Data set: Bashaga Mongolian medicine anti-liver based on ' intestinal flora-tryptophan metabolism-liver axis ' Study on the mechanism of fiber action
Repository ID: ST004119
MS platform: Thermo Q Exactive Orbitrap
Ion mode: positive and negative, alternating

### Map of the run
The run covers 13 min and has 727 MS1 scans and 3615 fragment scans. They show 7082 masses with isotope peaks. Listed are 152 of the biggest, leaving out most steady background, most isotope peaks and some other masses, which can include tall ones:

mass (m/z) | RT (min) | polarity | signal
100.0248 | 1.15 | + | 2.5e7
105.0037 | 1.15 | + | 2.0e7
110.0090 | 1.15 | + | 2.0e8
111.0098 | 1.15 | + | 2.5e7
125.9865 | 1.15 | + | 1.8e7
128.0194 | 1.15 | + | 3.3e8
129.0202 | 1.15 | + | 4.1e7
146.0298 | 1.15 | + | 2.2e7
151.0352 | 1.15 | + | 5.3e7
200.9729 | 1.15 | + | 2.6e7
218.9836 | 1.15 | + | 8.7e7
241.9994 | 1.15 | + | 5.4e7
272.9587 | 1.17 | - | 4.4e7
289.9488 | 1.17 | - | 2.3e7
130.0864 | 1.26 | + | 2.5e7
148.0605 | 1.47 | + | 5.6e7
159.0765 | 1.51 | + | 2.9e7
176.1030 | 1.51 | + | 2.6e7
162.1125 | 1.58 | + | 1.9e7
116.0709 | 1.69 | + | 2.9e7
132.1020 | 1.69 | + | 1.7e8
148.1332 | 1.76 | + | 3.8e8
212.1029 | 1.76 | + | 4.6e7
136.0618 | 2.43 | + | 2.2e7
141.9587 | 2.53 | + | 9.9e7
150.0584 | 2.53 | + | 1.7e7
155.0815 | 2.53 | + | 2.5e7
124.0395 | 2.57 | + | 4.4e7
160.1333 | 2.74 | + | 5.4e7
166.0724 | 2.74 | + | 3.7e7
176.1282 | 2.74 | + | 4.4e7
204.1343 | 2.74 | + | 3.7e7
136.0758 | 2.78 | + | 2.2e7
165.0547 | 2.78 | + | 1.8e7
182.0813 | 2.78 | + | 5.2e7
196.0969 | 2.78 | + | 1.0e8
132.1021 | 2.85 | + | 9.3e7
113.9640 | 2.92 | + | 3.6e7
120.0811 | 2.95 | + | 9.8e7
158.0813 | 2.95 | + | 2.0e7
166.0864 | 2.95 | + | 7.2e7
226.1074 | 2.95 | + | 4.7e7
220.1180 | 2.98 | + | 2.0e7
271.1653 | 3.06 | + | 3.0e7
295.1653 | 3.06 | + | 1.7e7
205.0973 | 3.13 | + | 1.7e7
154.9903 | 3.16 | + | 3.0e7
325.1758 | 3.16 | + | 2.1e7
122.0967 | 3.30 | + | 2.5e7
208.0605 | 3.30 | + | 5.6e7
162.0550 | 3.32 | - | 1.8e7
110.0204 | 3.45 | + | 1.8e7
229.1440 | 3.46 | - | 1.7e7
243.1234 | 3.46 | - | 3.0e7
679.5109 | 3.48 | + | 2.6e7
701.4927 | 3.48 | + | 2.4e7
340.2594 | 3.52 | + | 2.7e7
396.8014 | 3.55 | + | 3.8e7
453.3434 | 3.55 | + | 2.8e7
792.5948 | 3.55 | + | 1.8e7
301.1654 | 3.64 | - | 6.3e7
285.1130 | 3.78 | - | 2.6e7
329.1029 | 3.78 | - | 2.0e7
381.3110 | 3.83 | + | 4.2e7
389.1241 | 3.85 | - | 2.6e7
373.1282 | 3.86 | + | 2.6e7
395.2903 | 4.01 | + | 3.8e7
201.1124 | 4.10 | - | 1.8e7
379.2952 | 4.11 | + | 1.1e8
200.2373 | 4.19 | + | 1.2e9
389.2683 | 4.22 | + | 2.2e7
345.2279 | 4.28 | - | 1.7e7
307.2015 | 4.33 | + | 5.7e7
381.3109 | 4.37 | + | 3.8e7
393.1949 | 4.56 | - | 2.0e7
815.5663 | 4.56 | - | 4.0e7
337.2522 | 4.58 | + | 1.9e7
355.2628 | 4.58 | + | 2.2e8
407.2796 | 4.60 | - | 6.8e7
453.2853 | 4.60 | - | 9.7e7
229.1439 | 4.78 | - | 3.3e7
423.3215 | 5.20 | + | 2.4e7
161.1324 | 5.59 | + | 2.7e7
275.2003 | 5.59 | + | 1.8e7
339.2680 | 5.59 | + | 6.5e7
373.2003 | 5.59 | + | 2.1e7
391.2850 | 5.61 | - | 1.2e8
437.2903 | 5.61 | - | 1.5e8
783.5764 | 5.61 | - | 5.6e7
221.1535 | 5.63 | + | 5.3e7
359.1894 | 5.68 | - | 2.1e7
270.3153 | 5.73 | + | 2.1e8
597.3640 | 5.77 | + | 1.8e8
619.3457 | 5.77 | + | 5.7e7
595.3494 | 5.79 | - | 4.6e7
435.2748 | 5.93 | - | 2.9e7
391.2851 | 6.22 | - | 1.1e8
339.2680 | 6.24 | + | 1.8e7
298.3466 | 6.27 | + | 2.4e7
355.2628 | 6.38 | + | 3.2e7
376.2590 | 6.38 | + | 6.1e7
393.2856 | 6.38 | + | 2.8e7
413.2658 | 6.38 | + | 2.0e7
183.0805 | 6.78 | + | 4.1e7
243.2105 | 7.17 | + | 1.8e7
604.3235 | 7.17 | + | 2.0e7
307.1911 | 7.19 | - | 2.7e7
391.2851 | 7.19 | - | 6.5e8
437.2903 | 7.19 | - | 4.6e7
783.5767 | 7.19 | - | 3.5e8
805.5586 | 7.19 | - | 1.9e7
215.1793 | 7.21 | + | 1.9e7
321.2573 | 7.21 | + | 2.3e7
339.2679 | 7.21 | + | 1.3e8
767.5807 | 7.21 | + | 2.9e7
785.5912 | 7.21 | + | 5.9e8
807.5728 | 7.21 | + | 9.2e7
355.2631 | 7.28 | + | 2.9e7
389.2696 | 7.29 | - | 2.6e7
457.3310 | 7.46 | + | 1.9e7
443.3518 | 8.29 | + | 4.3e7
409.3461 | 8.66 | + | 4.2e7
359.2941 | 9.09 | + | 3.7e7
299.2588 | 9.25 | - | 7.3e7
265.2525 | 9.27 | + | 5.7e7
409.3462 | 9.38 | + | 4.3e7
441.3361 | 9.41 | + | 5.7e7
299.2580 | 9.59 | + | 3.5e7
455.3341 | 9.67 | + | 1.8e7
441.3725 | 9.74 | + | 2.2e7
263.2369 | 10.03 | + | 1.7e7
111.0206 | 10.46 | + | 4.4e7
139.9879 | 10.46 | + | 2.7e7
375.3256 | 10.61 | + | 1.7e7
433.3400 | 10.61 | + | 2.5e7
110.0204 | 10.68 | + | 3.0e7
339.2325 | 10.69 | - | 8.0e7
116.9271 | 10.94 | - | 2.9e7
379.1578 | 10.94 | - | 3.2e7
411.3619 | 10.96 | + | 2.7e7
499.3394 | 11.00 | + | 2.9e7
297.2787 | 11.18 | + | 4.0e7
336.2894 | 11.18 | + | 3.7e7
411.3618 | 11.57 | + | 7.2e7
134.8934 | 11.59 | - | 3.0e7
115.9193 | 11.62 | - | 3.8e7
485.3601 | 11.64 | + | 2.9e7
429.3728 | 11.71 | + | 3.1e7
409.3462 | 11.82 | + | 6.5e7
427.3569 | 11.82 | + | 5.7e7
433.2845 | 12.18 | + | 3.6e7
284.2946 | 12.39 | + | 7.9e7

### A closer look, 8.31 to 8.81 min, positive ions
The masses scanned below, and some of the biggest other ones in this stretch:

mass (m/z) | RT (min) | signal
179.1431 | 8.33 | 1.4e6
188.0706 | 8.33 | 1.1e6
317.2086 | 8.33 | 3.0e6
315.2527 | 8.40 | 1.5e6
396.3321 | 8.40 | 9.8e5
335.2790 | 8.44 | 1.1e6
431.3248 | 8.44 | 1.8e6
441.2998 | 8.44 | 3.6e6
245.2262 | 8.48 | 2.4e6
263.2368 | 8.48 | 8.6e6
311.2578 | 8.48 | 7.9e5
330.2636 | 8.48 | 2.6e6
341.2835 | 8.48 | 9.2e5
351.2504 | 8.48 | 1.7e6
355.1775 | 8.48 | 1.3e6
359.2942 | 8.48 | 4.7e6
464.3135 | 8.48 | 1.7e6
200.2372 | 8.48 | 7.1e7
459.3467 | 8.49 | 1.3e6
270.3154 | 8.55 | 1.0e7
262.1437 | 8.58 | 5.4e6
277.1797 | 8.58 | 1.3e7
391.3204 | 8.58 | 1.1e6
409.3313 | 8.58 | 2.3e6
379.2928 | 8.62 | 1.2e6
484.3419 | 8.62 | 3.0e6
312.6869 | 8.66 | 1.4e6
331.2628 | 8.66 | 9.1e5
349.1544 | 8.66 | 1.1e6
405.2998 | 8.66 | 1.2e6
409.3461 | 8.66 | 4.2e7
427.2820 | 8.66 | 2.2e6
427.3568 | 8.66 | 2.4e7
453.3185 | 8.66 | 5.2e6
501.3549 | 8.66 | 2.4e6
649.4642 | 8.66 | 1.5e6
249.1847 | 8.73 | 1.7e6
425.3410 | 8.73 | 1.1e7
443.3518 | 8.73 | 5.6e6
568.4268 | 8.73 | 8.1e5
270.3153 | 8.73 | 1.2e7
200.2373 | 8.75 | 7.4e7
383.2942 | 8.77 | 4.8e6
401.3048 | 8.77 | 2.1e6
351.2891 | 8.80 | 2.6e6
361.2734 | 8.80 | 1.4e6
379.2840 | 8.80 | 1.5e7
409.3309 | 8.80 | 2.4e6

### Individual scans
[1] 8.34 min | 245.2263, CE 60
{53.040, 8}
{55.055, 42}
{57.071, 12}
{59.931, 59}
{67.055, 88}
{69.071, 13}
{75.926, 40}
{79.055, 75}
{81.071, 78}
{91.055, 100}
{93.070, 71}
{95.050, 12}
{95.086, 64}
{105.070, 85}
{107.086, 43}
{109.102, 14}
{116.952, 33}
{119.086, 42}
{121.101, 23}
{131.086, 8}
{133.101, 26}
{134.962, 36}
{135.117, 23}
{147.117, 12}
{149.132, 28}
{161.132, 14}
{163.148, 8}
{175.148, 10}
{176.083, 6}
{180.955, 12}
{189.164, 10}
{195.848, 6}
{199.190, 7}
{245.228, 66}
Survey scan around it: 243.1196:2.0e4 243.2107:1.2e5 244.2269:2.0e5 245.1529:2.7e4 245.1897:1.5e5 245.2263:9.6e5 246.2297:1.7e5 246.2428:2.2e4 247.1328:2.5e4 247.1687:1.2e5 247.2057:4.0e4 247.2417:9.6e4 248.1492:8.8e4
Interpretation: The ion is C18H29+.
Peaks:
53.040 C4H5+
55.055 C4H7+
57.071 C4H9+
67.055 C5H7+
69.071 C5H9+
79.055 C6H7+
81.071 C6H9+
91.055 C7H7+
93.070 C7H9+
95.086 C7H11+
105.070 C8H9+
107.086 C8H11+
109.102 C8H13+
119.086 C9H11+
121.101 C9H13+
131.086 C10H11+
133.101 C10H13+
135.117 C10H15+
147.117 C11H15+ (C7H14 lost)
149.132 C11H17+ (C7H12 lost)
161.132 C12H17+ (C6H12 lost)
163.148 C12H19+ (C6H10 lost)
189.164 C14H21+ (C4H8 lost)
245.228 precursor

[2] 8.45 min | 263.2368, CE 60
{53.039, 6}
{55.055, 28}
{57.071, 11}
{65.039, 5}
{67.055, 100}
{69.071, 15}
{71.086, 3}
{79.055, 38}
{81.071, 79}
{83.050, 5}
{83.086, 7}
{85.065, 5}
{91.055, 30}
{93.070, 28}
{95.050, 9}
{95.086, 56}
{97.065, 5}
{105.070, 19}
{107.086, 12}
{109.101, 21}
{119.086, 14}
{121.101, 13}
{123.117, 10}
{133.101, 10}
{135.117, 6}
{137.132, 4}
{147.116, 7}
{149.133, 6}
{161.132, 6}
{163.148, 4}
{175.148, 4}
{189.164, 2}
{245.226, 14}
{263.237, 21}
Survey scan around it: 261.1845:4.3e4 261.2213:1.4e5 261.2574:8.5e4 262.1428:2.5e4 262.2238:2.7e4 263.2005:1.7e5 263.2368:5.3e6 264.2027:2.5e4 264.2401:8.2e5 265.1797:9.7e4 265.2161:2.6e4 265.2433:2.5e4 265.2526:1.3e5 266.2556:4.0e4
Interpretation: C18H31O+; most likely C18H30O as [M+H]+. No structure assigned. Likely class: Fatty Acyls.
Peaks:
53.039 C4H5+
55.055 C4H7+
57.071 C4H9+
65.039 C5H5+
67.055 C5H7+
69.071 C5H9+
79.055 C6H7+
81.071 C6H9+
83.050 C5H7O+
83.086 C6H11+
85.065 C5H9O+
91.055 C7H7+
93.070 C7H9+
95.050 C6H7O+
95.086 C7H11+
97.065 C6H9O+
105.070 C8H9+
107.086 C8H11+
109.101 C8H13+
119.086 C9H11+
121.101 C9H13+
123.117 C9H15+
133.101 C10H13+
135.117 C10H15+
137.132 C10H17+
147.116 C11H15+
149.133 C11H17+
161.132 C12H17+
263.237 precursor

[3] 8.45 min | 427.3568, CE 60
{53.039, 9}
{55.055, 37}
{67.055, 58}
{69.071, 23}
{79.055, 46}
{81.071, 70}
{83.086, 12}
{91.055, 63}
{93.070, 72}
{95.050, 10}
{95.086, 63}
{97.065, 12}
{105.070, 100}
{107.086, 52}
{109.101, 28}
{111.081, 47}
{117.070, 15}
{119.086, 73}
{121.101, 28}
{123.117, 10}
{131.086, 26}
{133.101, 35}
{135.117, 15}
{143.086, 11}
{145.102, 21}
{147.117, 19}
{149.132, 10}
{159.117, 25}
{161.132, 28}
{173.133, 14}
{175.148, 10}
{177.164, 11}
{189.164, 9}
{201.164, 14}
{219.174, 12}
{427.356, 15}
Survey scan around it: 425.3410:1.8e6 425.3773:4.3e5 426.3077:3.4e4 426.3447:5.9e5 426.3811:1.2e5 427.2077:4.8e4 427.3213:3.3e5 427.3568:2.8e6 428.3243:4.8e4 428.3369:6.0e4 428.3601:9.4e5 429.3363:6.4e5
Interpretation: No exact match. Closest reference: Protopanaxadiol, CC(C)=CCCC(C)(O)C1CCC2(C)C1C(O)CC1C3(C)CCC(O)C(C)(C)C3CCC12C ([M+H-2H2O]+ 425.3778), shifted by +1.9793 (+O -CH2). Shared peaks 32, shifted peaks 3. Ion formula C29H47O2+. Treat the relationship as a lead only.
Peaks:
55.055 C4H7+
67.055 C5H7+
69.071 C5H9+
79.055 C6H7+
81.071 C6H9+
83.086 C6H11+
91.055 C7H7+
93.070 C7H9+
95.050 C6H7O+
95.086 C7H11+
97.065 C6H9O+
105.070 C8H9+
107.086 C8H11+
109.101 C8H13+
111.081 C7H11O+
117.070 C9H9+
119.086 C9H11+
121.101 C9H13+
123.117 C9H15+
131.086 C10H11+
133.101 C10H13+
135.117 C10H15+
145.102 C11H13+
147.117 C11H15+
149.132 C11H17+
159.117 C12H15+
161.132 C12H17+
173.133 C13H17+
175.148 C13H19+
177.164 C13H21+
189.164 C14H21+
201.164 C15H21+
427.356 precursor

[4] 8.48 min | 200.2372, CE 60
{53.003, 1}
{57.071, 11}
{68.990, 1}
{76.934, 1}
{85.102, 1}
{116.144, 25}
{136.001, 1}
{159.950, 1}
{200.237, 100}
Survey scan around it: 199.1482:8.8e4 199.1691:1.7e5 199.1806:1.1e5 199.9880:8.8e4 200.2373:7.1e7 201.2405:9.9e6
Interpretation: The ion is C13H30N+. Likely class: Organonitrogen compounds.
Peaks:
57.071 C4H9+
85.102 C6H13+
116.144 C7H18N+ (C6H12 lost)
200.237 precursor

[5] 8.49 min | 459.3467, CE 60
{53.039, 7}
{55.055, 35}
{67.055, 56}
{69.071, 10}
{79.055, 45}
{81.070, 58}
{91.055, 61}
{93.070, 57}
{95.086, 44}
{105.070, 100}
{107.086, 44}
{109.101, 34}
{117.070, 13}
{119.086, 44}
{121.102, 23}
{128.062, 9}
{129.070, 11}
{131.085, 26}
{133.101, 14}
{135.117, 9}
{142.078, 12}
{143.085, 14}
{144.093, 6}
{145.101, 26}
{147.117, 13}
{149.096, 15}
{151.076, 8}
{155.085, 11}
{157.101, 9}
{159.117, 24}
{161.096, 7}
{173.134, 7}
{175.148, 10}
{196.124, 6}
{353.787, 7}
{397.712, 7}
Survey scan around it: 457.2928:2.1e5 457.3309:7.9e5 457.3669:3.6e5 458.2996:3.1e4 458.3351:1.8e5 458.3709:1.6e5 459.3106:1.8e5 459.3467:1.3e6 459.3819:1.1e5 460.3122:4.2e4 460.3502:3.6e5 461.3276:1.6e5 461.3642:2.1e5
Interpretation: C29H47O4+; most likely C29H46O4 as [M+H]+. No structure assigned. Likely class: Prenol lipids.
Peaks:
53.039 C4H5+
55.055 C4H7+
67.055 C5H7+
69.071 C5H9+
79.055 C6H7+
81.070 C6H9+
91.055 C7H7+
93.070 C7H9+
95.086 C7H11+
105.070 C8H9+
107.086 C8H11+
109.101 C8H13+
117.070 C9H9+
119.086 C9H11+
121.102 C9H13+
129.070 C10H9+
131.085 C10H11+
133.101 C10H13+
135.117 C10H15+
142.078 C11H10+•
143.085 C11H11+
145.101 C11H13+
147.117 C11H15+
149.096 C10H13O+
151.076 C9H11O2+
159.117 C12H15+
161.096 C11H13O+
173.134 C13H17+

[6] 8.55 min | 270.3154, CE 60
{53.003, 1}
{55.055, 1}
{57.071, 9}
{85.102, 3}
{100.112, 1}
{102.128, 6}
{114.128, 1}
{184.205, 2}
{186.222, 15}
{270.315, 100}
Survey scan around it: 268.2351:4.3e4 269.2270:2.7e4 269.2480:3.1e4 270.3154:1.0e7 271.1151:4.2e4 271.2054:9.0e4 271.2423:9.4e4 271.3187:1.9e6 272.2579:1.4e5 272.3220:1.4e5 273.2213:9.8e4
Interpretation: The ion is C18H40N+. Likely class: Organonitrogen compounds.
Peaks:
55.055 C4H7+
57.071 C4H9+
85.102 C6H13+
102.128 C6H16N+
114.128 C7H16N+
186.222 C12H28N+ (C6H12 lost)
270.315 precursor

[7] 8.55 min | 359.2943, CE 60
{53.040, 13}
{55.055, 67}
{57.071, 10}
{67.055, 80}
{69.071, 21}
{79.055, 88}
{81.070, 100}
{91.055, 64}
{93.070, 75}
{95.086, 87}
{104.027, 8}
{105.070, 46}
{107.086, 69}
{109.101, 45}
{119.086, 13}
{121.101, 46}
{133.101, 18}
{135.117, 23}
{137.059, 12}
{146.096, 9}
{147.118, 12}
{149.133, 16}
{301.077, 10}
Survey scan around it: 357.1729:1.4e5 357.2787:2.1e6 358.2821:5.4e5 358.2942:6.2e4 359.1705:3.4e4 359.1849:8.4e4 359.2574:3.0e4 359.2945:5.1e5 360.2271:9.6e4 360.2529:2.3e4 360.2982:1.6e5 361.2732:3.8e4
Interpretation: The ion is C24H39O2+.
Peaks:
53.040 C4H5+
55.055 C4H7+
57.071 C4H9+
67.055 C5H7+
69.071 C5H9+
79.055 C6H7+
81.070 C6H9+
91.055 C7H7+
93.070 C7H9+
95.086 C7H11+
105.070 C8H9+
107.086 C8H11+
109.101 C8H13+
119.086 C9H11+
121.101 C9H13+
135.117 C10H15+
137.059 C8H9O2+
147.118 C11H15+
149.133 C11H17+

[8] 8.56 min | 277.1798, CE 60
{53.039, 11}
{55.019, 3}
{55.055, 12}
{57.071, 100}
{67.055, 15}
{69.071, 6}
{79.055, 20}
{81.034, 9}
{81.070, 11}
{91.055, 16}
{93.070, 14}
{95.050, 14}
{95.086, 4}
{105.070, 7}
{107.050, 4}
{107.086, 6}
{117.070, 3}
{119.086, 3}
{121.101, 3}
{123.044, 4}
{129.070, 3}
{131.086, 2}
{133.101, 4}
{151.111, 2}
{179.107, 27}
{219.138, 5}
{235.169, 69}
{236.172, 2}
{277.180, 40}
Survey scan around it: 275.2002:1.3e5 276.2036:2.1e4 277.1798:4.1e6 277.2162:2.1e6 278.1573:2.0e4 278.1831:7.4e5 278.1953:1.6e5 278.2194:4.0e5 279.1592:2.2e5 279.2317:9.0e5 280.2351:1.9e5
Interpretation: The ion is C17H25O3+.
Peaks:
53.039 C4H5+
55.055 C4H7+
57.071 C4H9+
67.055 C5H7+
69.071 C5H9+
79.055 C6H7+
81.034 C5H5O+
81.070 C6H9+
91.055 C7H7+
93.070 C7H9+
95.050 C6H7O+
95.086 C7H11+
105.070 C8H9+
107.050 C7H7O+
107.086 C8H11+
123.044 C7H7O2+
179.107 C11H15O2+ (C6H10O lost)
277.180 precursor

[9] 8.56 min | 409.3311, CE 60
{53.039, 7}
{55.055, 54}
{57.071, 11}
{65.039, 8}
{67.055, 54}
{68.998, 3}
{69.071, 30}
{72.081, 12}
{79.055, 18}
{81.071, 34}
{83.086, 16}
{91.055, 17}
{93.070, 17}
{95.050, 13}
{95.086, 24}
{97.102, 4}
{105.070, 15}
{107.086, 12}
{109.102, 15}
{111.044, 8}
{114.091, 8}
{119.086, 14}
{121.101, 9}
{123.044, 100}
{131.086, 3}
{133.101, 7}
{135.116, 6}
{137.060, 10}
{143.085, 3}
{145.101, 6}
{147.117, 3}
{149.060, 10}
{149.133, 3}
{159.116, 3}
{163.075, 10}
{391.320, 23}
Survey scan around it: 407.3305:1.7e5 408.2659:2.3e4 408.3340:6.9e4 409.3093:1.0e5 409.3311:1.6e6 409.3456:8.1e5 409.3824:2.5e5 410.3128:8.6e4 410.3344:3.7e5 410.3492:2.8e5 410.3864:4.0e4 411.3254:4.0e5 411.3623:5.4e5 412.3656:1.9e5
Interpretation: C25H45O4+; most likely C25H44O4 as [M+H]+. No structure assigned. Likely class: Fatty Acyls.
Peaks:
53.039 C4H5+
55.055 C4H7+
57.071 C4H9+
65.039 C5H5+
67.055 C5H7+
69.071 C5H9+
79.055 C6H7+
81.071 C6H9+
83.086 C6H11+
91.055 C7H7+
93.070 C7H9+
95.050 C6H7O+
95.086 C7H11+
105.070 C8H9+
107.086 C8H11+
109.102 C8H13+
111.044 C6H7O2+
119.086 C9H11+
121.101 C9H13+
123.044 C7H7O2+
133.101 C10H13+
137.060 C8H9O2+
145.101 C11H13+
149.060 C9H9O2+
163.075 C10H11O2+

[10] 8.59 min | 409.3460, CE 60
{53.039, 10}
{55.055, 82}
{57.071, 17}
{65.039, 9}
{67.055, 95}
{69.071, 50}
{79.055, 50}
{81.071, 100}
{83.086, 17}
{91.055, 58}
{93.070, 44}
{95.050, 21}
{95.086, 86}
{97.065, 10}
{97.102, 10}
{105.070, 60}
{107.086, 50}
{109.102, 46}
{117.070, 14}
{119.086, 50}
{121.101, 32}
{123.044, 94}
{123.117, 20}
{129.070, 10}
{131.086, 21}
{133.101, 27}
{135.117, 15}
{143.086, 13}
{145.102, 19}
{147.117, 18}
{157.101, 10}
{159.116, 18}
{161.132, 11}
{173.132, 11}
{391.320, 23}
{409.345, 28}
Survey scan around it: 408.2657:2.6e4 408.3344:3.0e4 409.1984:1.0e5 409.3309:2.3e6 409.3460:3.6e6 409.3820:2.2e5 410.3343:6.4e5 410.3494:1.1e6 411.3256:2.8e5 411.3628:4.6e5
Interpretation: The ion is C29H45O+.
Peaks:
53.039 C4H5+
55.055 C4H7+
57.071 C4H9+
65.039 C5H5+
67.055 C5H7+
69.071 C5H9+
79.055 C6H7+
81.071 C6H9+
83.086 C6H11+
91.055 C7H7+
93.070 C7H9+
95.050 C6H7O+
95.086 C7H11+
97.065 C6H9O+
97.102 C7H13+
105.070 C8H9+
107.086 C8H11+
109.102 C8H13+
117.070 C9H9+
119.086 C9H11+
121.101 C9H13+
123.117 C9H15+
129.070 C10H9+
131.086 C10H11+
133.101 C10H13+
135.117 C10H15+
143.086 C11H11+
145.102 C11H13+
147.117 C11H15+
157.101 C12H13+
161.132 C12H17+
173.132 C13H17+
409.345 precursor

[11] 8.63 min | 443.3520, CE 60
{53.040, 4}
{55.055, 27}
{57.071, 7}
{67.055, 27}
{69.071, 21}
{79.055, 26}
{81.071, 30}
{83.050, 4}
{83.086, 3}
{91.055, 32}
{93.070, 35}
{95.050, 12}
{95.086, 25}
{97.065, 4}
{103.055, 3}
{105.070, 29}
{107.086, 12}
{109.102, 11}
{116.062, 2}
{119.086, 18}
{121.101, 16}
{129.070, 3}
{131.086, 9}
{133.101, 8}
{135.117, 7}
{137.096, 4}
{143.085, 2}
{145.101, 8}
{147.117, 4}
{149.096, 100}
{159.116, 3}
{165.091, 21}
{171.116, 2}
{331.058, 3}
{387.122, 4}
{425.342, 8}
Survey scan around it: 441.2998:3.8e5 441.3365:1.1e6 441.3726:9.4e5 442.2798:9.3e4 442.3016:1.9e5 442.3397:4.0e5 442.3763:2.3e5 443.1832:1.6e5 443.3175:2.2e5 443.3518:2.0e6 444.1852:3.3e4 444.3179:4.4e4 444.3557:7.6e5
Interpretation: The ion is C29H47O3+.
Peaks:
53.040 C4H5+
55.055 C4H7+
57.071 C4H9+
67.055 C5H7+
69.071 C5H9+
79.055 C6H7+
81.071 C6H9+
91.055 C7H7+
93.070 C7H9+
95.050 C6H7O+
95.086 C7H11+
97.065 C6H9O+
105.070 C8H9+
107.086 C8H11+
109.102 C8H13+
119.086 C9H11+
121.101 C9H13+
131.086 C10H11+
133.101 C10H13+
135.117 C10H15+
147.117 C11H15+
149.096 C10H13O+
165.091 C10H13O2+

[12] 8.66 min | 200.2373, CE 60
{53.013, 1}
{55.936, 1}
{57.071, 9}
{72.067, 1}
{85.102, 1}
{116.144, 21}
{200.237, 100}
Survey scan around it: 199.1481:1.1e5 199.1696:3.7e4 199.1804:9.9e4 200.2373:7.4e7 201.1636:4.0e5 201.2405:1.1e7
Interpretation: The ion is C13H30N+. Likely class: Organonitrogen compounds.
Peaks:
57.071 C4H9+
116.144 C7H18N+ (C6H12 lost)
200.237 precursor

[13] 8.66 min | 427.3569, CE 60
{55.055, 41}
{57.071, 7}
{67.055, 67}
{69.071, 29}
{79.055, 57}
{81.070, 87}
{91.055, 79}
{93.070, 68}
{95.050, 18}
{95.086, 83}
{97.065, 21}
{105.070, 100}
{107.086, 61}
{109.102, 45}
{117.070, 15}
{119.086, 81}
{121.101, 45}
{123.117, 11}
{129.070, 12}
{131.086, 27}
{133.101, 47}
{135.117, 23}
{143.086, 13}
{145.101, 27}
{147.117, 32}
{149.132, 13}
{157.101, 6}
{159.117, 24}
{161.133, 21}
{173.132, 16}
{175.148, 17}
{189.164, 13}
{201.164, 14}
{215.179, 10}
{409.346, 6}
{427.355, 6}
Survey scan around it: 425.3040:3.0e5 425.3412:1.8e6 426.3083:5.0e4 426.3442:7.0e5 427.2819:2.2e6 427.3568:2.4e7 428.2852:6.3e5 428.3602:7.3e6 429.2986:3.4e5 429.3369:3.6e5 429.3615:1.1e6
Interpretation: The ion is C29H47O2+.
Peaks:
55.055 C4H7+
57.071 C4H9+
67.055 C5H7+
69.071 C5H9+
79.055 C6H7+
81.070 C6H9+
91.055 C7H7+
93.070 C7H9+
95.050 C6H7O+
95.086 C7H11+
97.065 C6H9O+
105.070 C8H9+
107.086 C8H11+
109.102 C8H13+
117.070 C9H9+
119.086 C9H11+
121.101 C9H13+
123.117 C9H15+
129.070 C10H9+
131.086 C10H11+
133.101 C10H13+
135.117 C10H15+
143.086 C11H11+
145.101 C11H13+
147.117 C11H15+
149.132 C11H17+
159.117 C12H15+
161.133 C12H17+
173.132 C13H17+
175.148 C13H19+
189.164 C14H21+
201.164 C15H21+
215.179 C16H23+
427.355 precursor

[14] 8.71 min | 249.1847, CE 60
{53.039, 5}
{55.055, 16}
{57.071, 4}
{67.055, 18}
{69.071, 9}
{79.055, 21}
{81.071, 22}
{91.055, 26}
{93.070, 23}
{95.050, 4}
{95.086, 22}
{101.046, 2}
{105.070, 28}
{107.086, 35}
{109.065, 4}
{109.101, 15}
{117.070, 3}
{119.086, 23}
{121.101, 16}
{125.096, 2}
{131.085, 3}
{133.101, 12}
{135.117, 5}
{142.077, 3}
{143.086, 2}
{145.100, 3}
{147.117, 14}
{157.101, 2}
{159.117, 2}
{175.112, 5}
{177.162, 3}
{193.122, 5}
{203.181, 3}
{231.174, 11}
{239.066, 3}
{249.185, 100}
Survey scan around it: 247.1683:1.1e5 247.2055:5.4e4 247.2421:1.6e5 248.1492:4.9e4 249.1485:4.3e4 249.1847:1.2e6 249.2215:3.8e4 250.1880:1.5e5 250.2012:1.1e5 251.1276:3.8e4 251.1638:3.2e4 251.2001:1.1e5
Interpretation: The ion is C16H25O2+.
Peaks:
53.039 C4H5+
55.055 C4H7+
57.071 C4H9+
67.055 C5H7+
69.071 C5H9+
79.055 C6H7+
81.071 C6H9+
91.055 C7H7+
93.070 C7H9+
95.050 C6H7O+
95.086 C7H11+
105.070 C8H9+
107.086 C8H11+
109.065 C7H9O+
109.101 C8H13+
117.070 C9H9+
119.086 C9H11+
121.101 C9H13+
125.096 C8H13O+
131.085 C10H11+
133.101 C10H13+
135.117 C10H15+
147.117 C11H15+
159.117 C12H15+ (C4H10O2 lost)
175.112 C12H15O+ (C4H10O lost)
203.181 C15H23+ (CH2O2 lost)
249.185 precursor

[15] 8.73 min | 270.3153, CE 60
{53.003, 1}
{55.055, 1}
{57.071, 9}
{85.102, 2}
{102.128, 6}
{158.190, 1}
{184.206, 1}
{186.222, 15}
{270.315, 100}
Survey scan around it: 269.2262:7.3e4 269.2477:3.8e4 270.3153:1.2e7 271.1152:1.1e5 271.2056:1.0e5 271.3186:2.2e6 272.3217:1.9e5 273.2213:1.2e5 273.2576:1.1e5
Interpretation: The ion is C18H40N+.
Peaks:
55.055 C4H7+
57.071 C4H9+
85.102 C6H13+
102.128 C6H16N+
184.206 C12H26N+ (C6H14 lost)
186.222 C12H28N+ (C6H12 lost)
270.315 precursor

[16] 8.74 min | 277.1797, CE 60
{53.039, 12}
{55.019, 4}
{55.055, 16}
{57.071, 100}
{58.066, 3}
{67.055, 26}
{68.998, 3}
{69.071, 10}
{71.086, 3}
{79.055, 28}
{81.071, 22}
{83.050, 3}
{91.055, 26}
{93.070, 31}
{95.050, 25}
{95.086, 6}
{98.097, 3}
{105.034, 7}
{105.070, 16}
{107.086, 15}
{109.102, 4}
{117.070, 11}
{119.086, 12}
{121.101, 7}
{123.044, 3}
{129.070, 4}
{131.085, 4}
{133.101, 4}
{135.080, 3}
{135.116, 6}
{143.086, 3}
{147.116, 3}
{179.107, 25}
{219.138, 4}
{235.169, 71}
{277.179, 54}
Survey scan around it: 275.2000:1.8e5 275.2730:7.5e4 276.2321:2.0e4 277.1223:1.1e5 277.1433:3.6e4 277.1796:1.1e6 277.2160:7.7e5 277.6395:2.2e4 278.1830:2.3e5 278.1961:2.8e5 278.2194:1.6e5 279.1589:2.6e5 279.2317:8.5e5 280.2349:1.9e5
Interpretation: The ion is C17H25O3+.
Peaks:
53.039 C4H5+
55.055 C4H7+
57.071 C4H9+
67.055 C5H7+
69.071 C5H9+
79.055 C6H7+
81.071 C6H9+
91.055 C7H7+
93.070 C7H9+
95.050 C6H7O+
95.086 C7H11+
105.034 C7H5O+
105.070 C8H9+
107.086 C8H11+
117.070 C9H9+
119.086 C9H11+
121.101 C9H13+
129.070 C10H9+
131.085 C10H11+
179.107 C11H15O2+ (C6H10O lost)
277.179 precursor

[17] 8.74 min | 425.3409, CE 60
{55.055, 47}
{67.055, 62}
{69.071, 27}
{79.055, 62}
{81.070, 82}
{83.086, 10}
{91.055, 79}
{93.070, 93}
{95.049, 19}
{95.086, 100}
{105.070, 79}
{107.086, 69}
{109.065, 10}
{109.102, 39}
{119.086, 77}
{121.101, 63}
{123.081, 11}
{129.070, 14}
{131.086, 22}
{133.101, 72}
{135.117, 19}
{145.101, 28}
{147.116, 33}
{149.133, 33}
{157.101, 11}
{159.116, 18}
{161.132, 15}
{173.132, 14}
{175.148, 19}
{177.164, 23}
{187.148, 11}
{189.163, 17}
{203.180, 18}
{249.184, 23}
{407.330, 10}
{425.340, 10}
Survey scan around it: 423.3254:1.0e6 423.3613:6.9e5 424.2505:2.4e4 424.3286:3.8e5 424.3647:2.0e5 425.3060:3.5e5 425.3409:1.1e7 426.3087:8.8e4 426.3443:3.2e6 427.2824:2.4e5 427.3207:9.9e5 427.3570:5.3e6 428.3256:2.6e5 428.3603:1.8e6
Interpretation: The ion is C29H45O2+.
Peaks:
55.055 C4H7+
67.055 C5H7+
69.071 C5H9+
79.055 C6H7+
81.070 C6H9+
83.086 C6H11+
91.055 C7H7+
93.070 C7H9+
95.049 C6H7O+
95.086 C7H11+
105.070 C8H9+
107.086 C8H11+
109.065 C7H9O+
109.102 C8H13+
119.086 C9H11+
121.101 C9H13+
123.081 C8H11O+
129.070 C10H9+
131.086 C10H11+
133.101 C10H13+
135.117 C10H15+
145.101 C11H13+
147.116 C11H15+
149.133 C11H17+
157.101 C12H13+
161.132 C12H17+
175.148 C13H19+
177.164 C13H21+
187.148 C14H19+
203.180 C15H23+
425.340 precursor

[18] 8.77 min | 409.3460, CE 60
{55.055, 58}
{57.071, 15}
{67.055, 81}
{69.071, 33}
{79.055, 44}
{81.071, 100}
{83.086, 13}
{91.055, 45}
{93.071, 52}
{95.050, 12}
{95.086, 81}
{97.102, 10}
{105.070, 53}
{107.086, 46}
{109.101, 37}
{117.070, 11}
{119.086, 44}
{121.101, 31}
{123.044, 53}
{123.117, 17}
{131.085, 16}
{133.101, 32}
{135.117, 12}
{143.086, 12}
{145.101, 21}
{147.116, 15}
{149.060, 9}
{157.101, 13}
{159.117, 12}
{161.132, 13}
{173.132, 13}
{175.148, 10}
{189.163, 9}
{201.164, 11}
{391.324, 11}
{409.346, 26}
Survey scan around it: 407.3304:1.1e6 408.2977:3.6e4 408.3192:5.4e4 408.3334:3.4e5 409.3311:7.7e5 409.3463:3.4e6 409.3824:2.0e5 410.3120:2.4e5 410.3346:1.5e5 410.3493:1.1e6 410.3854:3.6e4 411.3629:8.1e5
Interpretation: The ion is C29H45O+.
Peaks:
55.055 C4H7+
57.071 C4H9+
67.055 C5H7+
69.071 C5H9+
79.055 C6H7+
81.071 C6H9+
83.086 C6H11+
91.055 C7H7+
93.071 C7H9+
95.050 C6H7O+
95.086 C7H11+
97.102 C7H13+
105.070 C8H9+
107.086 C8H11+
109.101 C8H13+
117.070 C9H9+
119.086 C9H11+
121.101 C9H13+
123.117 C9H15+
131.085 C10H11+
133.101 C10H13+
135.117 C10H15+
143.086 C11H11+
145.101 C11H13+
147.116 C11H15+
157.101 C12H13+
159.117 C12H15+
175.148 C13H19+
201.164 C15H21+
409.346 precursor

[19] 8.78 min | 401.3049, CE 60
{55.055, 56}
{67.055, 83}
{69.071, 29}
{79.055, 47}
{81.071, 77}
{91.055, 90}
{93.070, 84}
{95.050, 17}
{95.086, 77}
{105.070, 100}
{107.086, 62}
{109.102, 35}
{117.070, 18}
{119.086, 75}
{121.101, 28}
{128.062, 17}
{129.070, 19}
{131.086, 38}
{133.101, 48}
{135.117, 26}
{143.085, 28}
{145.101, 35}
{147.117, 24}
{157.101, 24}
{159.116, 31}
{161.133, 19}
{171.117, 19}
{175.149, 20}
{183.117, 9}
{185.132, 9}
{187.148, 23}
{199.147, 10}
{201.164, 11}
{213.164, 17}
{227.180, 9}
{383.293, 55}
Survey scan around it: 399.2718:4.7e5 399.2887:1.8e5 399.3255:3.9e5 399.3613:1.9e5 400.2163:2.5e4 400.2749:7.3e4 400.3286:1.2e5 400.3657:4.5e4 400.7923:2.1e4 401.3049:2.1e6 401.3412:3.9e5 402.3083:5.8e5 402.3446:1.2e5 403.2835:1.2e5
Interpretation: The ion is C26H41O3+.
Peaks:
55.055 C4H7+
67.055 C5H7+
69.071 C5H9+
79.055 C6H7+
81.071 C6H9+
91.055 C7H7+
93.070 C7H9+
95.050 C6H7O+
95.086 C7H11+
105.070 C8H9+
107.086 C8H11+
109.102 C8H13+
117.070 C9H9+
119.086 C9H11+
121.101 C9H13+
128.062 C10H8+•
129.070 C10H9+
131.086 C10H11+
133.101 C10H13+
135.117 C10H15+
143.085 C11H11+
145.101 C11H13+
147.117 C11H15+
157.101 C12H13+
161.133 C12H17+
171.117 C13H15+
175.149 C13H19+
185.132 C14H17+
201.164 C15H21+
213.164 C16H21+
227.180 C17H23+

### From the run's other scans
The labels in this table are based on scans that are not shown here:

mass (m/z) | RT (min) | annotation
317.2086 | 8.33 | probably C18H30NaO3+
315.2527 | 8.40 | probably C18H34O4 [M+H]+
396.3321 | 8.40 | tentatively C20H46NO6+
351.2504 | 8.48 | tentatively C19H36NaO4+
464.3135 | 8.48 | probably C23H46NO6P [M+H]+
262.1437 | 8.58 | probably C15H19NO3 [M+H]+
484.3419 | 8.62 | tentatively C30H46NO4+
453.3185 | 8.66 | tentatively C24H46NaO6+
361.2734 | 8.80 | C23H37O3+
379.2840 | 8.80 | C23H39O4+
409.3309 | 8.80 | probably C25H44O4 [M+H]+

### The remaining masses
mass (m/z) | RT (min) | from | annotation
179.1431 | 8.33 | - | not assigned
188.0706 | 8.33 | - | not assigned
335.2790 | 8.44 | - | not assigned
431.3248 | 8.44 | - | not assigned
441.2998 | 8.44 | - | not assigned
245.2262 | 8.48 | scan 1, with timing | probably [M+H-H2O]+ of the molecule that gives 263.2368 (C18H30O)
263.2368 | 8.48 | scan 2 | probably C18H30O [M+H]+
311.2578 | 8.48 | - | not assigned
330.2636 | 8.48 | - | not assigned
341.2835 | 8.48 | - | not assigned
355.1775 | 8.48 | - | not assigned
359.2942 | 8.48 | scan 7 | C24H39O2+
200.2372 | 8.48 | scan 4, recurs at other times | C13H30N+ (perhaps background, or a peak's tail)
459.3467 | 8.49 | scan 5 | probably C29H46O4 [M+H]+
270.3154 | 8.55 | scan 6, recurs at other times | C18H40N+ (perhaps background, or a peak's tail)
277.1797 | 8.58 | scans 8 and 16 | C17H25O3+
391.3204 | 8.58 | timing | probably [M+H-H2O]+ of the molecule that gives 409.3313 (C25H44O4)
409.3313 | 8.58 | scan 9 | probably C25H44O4 [M+H]+
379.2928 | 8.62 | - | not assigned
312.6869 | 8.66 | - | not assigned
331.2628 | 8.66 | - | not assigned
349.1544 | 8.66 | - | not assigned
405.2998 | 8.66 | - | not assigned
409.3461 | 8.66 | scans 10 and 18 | C29H45O+
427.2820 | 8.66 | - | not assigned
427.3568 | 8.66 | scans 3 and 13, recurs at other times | C29H47O2+ (perhaps background, or a peak's tail)
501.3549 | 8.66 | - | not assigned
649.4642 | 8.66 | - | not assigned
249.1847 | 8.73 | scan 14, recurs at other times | C16H25O2+ (perhaps background, or a peak's tail)
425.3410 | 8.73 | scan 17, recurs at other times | C29H45O2+ (perhaps background, or a peak's tail)
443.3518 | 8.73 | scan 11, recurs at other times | C29H47O3+ (perhaps background, or a peak's tail)
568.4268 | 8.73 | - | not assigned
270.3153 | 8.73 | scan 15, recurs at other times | C18H40N+ (perhaps background, or a peak's tail)
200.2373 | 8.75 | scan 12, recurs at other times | C13H30N+ (perhaps background, or a peak's tail)
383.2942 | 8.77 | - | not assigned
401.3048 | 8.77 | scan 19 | C26H41O3+
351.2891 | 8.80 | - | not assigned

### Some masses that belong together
- At 8.48 min, 2 masses probably come from one molecule, C18H30O: 263.2368 [M+H]+ and 245.2262 [M+H-H2O]+.
- At 8.58 min, 2 masses probably come from one molecule, C25H44O4: 409.3313 [M+H]+ and 391.3204 [M+H-H2O]+.